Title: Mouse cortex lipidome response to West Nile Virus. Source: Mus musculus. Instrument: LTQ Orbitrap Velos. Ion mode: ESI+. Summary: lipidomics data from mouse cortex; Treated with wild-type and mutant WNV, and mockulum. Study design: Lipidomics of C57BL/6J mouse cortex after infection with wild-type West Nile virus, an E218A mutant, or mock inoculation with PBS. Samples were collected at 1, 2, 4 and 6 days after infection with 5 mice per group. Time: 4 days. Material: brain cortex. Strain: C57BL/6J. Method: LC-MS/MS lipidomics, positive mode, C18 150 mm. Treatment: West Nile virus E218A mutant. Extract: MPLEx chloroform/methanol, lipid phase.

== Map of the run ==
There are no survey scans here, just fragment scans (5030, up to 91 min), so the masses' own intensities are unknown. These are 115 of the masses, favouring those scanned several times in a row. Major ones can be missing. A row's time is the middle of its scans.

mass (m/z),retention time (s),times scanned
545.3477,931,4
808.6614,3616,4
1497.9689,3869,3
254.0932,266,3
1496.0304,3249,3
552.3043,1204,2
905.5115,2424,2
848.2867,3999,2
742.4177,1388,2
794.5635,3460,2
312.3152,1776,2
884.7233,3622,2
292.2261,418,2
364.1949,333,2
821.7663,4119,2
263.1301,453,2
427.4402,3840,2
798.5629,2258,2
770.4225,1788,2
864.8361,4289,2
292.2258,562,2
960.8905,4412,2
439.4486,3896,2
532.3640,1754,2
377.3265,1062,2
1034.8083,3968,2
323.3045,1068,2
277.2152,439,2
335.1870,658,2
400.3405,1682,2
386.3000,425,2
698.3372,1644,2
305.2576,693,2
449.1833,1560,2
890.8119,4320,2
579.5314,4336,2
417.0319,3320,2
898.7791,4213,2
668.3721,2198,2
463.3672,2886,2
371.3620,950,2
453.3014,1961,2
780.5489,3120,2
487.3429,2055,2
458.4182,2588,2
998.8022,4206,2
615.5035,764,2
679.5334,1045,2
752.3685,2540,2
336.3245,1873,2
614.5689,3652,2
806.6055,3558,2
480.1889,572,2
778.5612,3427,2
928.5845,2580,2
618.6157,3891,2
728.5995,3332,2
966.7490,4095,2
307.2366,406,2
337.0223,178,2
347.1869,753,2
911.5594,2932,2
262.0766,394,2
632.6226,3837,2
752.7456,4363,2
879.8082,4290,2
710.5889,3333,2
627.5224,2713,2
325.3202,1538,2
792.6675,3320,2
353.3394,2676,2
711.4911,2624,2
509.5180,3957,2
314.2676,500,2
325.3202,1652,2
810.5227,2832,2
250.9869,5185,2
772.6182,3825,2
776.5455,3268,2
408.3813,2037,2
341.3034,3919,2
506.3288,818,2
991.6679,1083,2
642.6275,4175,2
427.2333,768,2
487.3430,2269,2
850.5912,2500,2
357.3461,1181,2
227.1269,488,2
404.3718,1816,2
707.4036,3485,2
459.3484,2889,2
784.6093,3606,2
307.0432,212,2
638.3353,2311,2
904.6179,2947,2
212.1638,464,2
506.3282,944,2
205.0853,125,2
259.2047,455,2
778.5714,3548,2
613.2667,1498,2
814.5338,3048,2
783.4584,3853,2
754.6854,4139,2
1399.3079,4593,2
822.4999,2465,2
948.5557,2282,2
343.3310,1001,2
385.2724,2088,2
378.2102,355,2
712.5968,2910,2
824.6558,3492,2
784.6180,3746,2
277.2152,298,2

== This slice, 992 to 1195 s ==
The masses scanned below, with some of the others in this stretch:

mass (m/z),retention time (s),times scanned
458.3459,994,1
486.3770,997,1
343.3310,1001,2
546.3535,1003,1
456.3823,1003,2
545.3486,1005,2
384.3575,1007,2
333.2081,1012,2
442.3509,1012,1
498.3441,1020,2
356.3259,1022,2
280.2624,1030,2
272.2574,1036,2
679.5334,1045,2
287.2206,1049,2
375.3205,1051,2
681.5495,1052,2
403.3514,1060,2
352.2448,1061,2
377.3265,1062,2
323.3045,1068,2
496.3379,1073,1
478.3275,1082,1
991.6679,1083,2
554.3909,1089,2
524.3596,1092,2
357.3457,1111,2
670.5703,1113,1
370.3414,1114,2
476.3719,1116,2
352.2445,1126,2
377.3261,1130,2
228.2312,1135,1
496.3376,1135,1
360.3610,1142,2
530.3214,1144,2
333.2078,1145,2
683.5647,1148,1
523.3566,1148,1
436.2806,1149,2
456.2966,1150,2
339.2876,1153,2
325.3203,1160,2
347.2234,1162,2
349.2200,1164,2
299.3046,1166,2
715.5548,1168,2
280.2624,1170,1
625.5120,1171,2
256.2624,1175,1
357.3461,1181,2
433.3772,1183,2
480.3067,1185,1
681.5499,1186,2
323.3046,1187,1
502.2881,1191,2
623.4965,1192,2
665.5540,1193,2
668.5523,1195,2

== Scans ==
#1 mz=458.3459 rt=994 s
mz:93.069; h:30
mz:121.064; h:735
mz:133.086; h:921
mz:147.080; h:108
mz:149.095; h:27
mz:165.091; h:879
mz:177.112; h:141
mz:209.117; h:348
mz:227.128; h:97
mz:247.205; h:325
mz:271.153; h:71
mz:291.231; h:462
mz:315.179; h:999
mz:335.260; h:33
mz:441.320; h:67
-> C25H48NO6+; most likely C25H44O6 as [M+NH4]+. No structure assigned.
Peak formulas, by exact mass: 121.064 C8H9O+ | 147.080 C10H11O+ | 165.091 C10H13O2+ | 209.117 C12H17O3+ | 227.128 C12H19O4+ | 247.205 C17H27O+ | 271.153 C14H23O5+ | 315.179 C16H27O6+ | 441.320 C25H45O6+ loss of NH3
Possible structures for C25H44O6 [M+NH4]+ (probability): 43% CCCCCCC(C)(C)c1ccc(OCCOCCOCCOCCOCCO)cc1 | 11% CCCCCCCCCc1ccc(OCCOCCOCCOCCOCCO)cc1 | 4% CCCCCC(C)(CC)c1ccc(OCCOCCOCCOCCOCCO)cc1 | 4% CCC(C)CCC(CC)c1ccc(OCCOCCOCCOCCOCCO)cc1 | 38% not listed

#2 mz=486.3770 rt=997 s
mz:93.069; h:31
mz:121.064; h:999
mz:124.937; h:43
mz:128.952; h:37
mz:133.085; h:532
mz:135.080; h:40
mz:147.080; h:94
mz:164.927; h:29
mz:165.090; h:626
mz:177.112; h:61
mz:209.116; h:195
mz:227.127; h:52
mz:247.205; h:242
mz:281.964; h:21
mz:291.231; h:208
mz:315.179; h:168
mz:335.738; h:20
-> C27H52NO6+; most likely C27H48O6 as [M+NH4]+. No structure assigned.
Peak formulas, by exact mass: 121.064 C8H9O+ | 135.080 C9H11O+ | 147.080 C10H11O+ | 165.090 C10H13O2+ | 209.116 C12H17O3+ | 227.127 C12H19O4+ | 247.205 C17H27O+ | 315.179 C16H27O6+

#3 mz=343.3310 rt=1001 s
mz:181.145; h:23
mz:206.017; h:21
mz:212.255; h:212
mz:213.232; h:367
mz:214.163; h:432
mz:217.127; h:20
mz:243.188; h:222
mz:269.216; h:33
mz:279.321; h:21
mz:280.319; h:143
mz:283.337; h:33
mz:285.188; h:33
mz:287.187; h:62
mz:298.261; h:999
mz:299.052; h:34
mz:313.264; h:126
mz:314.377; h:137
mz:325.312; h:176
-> Tentative composition C20H43N2O2+.

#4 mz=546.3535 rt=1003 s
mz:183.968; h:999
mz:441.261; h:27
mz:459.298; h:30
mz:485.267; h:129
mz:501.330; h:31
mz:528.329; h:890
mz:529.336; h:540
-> Composition C28H53NO7P+; not identified further. This scan alone may not settle the call. Much of the strong signal is not assigned to this ion.

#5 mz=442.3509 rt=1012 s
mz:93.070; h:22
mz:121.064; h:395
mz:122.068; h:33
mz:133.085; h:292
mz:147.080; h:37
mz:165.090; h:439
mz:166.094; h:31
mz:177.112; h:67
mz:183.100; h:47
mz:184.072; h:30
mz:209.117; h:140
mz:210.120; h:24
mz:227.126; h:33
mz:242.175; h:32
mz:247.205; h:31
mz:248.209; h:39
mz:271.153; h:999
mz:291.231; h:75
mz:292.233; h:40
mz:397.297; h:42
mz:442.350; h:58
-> C25H48NO5+; most likely C25H44O5 as [M+NH4]+. No structure assigned.
Peak formulas, by exact mass: 121.064 C8H9O+ | 165.090 C10H13O2+ | 183.100 C10H15O3+ | 209.117 C12H17O3+ | 271.153 C14H23O5+ | 442.350 C25H48NO5+ (precursor)

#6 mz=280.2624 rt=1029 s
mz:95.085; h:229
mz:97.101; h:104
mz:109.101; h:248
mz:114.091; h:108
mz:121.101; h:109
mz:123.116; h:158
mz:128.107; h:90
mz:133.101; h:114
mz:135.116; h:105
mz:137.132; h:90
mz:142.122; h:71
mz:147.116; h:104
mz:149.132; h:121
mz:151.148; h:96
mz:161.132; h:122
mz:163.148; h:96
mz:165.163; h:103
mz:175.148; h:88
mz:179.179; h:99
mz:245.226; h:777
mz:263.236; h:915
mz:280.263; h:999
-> Probably FA 18:2 amide, C18H33NO, as [M+H]+.
Peak formulas, by exact mass: 95.085 C7H11+ | 97.101 C7H13+ | 109.101 C8H13+ | 114.091 C6H12NO+ | 121.101 C9H13+ | 123.116 C9H15+ | 128.107 C7H14NO+ | 133.101 C10H13+ | 135.116 C10H15+ | 137.132 C10H17+ | 142.122 C8H16NO+ | 147.116 C11H15+ | 149.132 C11H17+ | 151.148 C11H19+ | 163.148 C12H19+ | 165.163 C12H21+ | 179.179 C13H23+ | 245.226 C18H29+ loss of H2O + NH3 | 263.236 C18H31O+ loss of NH3 | 280.263 C18H34NO+ (precursor)

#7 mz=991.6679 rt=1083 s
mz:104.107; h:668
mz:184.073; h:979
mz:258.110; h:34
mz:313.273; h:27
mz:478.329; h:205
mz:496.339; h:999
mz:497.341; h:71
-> Composition C48H101N2O14P2+; not identified further.
Peak formulas, by exact mass: 104.107 C5H14NO+ | 184.073 C5H15NO4P+

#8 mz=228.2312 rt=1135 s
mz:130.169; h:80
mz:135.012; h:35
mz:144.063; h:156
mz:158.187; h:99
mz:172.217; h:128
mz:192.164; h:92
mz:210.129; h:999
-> Tentative composition C14H30NO+. Much of the strong signal is not assigned to this ion.

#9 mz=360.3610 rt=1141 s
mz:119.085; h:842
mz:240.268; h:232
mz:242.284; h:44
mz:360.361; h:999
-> C25H46N+; most likely C25H46N as [M]+. No structure assigned.
Peak formulas, by exact mass: 119.085 C9H11+ | 240.268 C16H34N+ | 242.284 C16H36N+ | 360.361 C25H46N+ (precursor)
Possible structures for C25H46N [M]+ (probability): 60% (4-ethylphenyl)methyl-dimethyl-tetradecylazanium, CCCCCCCCCCCCCC[N+](C)(C)Cc1ccc(CC)cc1 | 40% not listed

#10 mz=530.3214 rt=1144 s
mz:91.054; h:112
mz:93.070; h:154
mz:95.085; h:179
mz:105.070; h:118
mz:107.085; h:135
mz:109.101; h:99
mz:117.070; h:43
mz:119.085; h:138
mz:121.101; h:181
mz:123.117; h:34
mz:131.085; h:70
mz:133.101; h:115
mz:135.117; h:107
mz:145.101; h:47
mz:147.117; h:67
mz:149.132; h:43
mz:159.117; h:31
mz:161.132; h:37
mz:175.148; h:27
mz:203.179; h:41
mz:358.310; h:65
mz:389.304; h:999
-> [M+H]+ of LPE 22:4, C27H48NO7P (rule-based lipid annotation).
Peak formulas, by exact mass: 91.054 C7H7+ | 93.070 C7H9+ | 95.085 C7H11+ | 105.070 C8H9+ | 107.085 C8H11+ | 109.101 C8H13+ | 117.070 C9H9+ | 119.085 C9H11+ | 121.101 C9H13+ | 131.085 C10H11+ | 133.101 C10H13+ | 135.117 C10H15+ | 145.101 C11H13+ | 147.117 C11H15+ | 149.132 C11H17+ | 203.179 C15H23+ | 358.310 C24H40NO+ | 389.304 C25H41O3+

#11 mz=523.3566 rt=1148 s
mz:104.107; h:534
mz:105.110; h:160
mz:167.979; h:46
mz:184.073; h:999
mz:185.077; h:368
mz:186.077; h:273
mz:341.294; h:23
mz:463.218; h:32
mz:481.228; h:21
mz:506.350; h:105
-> Composition C26H53NO7P+; not identified further. The selected precursor is its M+1 isotope peak.

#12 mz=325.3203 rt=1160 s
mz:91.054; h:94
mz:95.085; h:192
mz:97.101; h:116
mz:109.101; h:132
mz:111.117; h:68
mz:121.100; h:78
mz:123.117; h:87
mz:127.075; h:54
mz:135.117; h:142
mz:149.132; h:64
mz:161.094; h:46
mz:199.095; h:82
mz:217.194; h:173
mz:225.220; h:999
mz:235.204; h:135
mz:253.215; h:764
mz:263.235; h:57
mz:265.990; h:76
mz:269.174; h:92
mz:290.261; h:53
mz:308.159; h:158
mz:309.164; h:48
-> Tentative composition C20H41N2O+. This scan alone may not settle the call.
Peak formulas, by exact mass: 91.054 C7H7+ | 95.085 C7H11+ | 97.101 C7H13+ | 109.101 C8H13+ | 111.117 C8H15+ | 121.100 C9H13+ | 123.117 C9H15+ | 135.117 C10H15+ | 149.132 C11H17+ | 225.220 C15H29O+

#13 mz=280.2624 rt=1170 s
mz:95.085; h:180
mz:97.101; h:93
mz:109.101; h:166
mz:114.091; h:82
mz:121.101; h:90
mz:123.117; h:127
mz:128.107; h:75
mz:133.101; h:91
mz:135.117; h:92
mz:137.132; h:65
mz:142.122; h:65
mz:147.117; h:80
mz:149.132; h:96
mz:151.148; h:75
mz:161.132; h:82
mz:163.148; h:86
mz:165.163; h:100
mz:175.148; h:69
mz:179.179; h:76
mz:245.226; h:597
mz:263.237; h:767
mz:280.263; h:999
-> Tentatively the lipid FA 18:2 amide (C18H33NO, [M+H]+).
Peak formulas, by exact mass: 95.085 C7H11+ | 97.101 C7H13+ | 109.101 C8H13+ | 114.091 C6H12NO+ | 121.101 C9H13+ | 123.117 C9H15+ | 128.107 C7H14NO+ | 133.101 C10H13+ | 135.117 C10H15+ | 137.132 C10H17+ | 142.122 C8H16NO+ | 147.117 C11H15+ | 149.132 C11H17+ | 151.148 C11H19+ | 163.148 C12H19+ | 165.163 C12H21+ | 179.179 C13H23+ | 245.226 C18H29+ loss of H2O + NH3 | 263.237 C18H31O+ loss of NH3 | 280.263 C18H34NO+ (precursor)

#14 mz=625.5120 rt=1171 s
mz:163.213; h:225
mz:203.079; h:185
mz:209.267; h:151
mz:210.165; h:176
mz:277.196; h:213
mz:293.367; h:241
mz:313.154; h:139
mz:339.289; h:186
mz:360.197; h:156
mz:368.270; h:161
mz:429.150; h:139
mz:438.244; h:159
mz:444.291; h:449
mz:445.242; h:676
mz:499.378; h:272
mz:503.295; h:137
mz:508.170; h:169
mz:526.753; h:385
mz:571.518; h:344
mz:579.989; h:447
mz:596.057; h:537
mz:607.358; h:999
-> Tentative composition C36H69N2O6+. This ion alone may not settle the call.

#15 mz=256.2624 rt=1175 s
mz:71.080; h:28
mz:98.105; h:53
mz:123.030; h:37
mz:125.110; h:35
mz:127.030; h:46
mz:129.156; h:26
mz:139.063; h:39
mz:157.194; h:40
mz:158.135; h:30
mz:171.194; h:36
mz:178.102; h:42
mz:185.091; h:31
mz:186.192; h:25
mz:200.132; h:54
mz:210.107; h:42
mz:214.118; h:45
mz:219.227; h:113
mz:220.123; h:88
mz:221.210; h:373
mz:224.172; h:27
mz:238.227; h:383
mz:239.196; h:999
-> Tentative composition C16H34NO+.

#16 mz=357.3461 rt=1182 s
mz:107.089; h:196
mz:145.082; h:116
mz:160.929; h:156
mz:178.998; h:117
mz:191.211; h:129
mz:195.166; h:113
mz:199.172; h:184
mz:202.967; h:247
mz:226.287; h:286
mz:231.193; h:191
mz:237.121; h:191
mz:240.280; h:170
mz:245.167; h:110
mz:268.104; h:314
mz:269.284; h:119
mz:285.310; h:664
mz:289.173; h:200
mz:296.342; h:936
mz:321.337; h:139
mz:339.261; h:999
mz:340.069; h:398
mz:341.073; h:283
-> Tentative composition C21H45N2O2+. This scan alone may not settle the call.

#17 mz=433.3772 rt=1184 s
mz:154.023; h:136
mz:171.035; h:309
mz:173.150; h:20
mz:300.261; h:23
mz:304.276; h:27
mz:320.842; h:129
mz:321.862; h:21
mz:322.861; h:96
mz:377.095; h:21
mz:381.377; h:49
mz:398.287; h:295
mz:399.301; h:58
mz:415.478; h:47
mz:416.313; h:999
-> Tentative composition C27H49N2O2+. This scan alone may not settle the call. Much of the strong signal is not assigned to this ion.

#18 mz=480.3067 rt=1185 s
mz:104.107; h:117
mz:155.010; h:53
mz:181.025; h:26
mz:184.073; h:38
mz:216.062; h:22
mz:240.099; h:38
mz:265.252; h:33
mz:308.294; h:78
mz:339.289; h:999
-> [M+H]+ of LPE 18:1, C23H46NO7P (rule-based lipid annotation).
Peak formulas, by exact mass: 155.010 C3H8O5P+ | 308.294 C20H38NO+ | 339.289 C21H39O3+

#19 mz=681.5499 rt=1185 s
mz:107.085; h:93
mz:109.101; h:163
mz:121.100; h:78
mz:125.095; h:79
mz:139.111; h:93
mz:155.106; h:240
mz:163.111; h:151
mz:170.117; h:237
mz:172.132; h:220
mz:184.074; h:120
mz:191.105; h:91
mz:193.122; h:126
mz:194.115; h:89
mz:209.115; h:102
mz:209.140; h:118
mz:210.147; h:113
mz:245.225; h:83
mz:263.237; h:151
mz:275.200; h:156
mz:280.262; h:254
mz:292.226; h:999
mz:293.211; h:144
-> Fragments with one fitting formula: 170.117 C9H16NO2+, 121.100 C9H13+, 109.101 C8H13+, 107.085 C8H11+.

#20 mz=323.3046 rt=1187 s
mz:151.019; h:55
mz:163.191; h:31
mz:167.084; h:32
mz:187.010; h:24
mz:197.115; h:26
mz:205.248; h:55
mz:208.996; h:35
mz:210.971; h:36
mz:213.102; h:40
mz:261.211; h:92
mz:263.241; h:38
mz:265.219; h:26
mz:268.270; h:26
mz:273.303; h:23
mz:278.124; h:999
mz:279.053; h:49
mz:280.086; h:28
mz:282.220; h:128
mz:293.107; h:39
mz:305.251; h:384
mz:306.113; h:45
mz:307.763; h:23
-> Tentative composition C20H39N2O+. This scan alone may not settle the call. Much of the strong signal is not assigned to this ion.

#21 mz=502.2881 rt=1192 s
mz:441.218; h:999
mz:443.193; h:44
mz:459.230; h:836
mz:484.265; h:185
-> Composition C23H46NNaO7P+; not identified further. This scan alone may not settle the call. Much of the strong signal is not assigned to this ion.

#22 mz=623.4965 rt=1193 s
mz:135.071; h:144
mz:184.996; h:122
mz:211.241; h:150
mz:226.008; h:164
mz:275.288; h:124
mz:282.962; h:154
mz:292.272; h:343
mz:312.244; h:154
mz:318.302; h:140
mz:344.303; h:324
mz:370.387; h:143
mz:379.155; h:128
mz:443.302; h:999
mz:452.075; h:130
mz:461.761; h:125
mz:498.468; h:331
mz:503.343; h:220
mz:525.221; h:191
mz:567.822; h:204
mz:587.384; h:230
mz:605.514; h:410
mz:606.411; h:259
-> Tentative composition C36H67N2O6+. This ion alone may not settle the call. Much of the strong signal is not assigned to this ion.

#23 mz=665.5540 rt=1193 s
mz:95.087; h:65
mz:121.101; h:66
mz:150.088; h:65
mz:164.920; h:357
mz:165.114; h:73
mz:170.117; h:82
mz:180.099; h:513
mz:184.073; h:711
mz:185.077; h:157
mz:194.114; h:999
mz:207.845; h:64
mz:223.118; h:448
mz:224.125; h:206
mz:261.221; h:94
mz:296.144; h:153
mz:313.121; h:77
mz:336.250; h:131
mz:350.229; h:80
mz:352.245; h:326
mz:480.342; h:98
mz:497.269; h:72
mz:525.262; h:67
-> Fragments with one fitting formula: 121.101 C9H13+.

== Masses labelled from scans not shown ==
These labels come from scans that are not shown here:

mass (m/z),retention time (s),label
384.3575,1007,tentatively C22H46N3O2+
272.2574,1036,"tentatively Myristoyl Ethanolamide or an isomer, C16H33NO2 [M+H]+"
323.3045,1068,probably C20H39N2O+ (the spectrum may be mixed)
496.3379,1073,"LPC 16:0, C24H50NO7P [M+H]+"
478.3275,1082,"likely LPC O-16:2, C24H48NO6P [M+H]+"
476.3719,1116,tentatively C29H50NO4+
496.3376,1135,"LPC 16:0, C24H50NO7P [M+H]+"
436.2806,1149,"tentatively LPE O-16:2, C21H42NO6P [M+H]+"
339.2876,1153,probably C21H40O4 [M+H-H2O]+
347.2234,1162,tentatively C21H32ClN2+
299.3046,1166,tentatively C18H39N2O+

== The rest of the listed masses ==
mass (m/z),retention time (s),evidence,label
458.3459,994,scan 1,probably C25H44O6 [M+NH4]+
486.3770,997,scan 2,probably C27H48O6 [M+NH4]+
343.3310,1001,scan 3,tentatively C20H43N2O2+
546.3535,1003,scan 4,probably C28H53NO7P+ (the spectrum may be mixed)
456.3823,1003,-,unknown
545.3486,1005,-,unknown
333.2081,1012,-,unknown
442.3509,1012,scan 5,probably C25H44O5 [M+NH4]+
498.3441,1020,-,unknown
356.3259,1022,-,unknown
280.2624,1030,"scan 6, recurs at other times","likely FA 18:2 amide, C18H33NO [M+H]+ (perhaps background, or a peak's tail)"
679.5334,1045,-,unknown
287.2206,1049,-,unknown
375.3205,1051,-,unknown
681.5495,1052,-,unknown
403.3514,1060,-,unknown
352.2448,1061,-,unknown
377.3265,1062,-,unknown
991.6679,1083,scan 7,C48H101N2O14P2+
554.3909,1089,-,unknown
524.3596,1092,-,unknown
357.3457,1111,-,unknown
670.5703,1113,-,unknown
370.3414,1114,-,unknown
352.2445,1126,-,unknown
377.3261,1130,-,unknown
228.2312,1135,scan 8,tentatively C14H30NO+ (the spectrum may be mixed)
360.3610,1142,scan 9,probably C25H46N [M]+
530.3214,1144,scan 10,"LPE 22:4, C27H48NO7P [M+H]+"
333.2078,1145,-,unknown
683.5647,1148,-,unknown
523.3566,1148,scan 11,perhaps an isotope peak of C26H53NO7P+
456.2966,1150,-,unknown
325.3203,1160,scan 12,tentatively C20H41N2O+
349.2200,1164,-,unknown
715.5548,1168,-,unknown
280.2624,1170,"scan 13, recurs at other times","tentatively FA 18:2 amide, C18H33NO [M+H]+ (perhaps background, or a peak's tail)"
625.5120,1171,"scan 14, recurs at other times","tentatively C36H69N2O6+ (perhaps background, or a peak's tail)"
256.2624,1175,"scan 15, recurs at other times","tentatively C16H34NO+ (perhaps background, or a peak's tail)"
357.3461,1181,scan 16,tentatively C21H45N2O2+
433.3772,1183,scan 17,tentatively C27H49N2O2+ (the spectrum may be mixed)
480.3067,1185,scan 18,"LPE 18:1, C23H46NO7P [M+H]+"
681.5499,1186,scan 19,unknown
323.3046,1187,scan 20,tentatively C20H39N2O+ (the spectrum may be mixed)
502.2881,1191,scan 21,probably C23H46NNaO7P+ (the spectrum may be mixed)
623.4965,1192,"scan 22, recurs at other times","tentatively C36H67N2O6+ (the spectrum may be mixed) (perhaps background, or a peak's tail)"
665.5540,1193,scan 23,unknown
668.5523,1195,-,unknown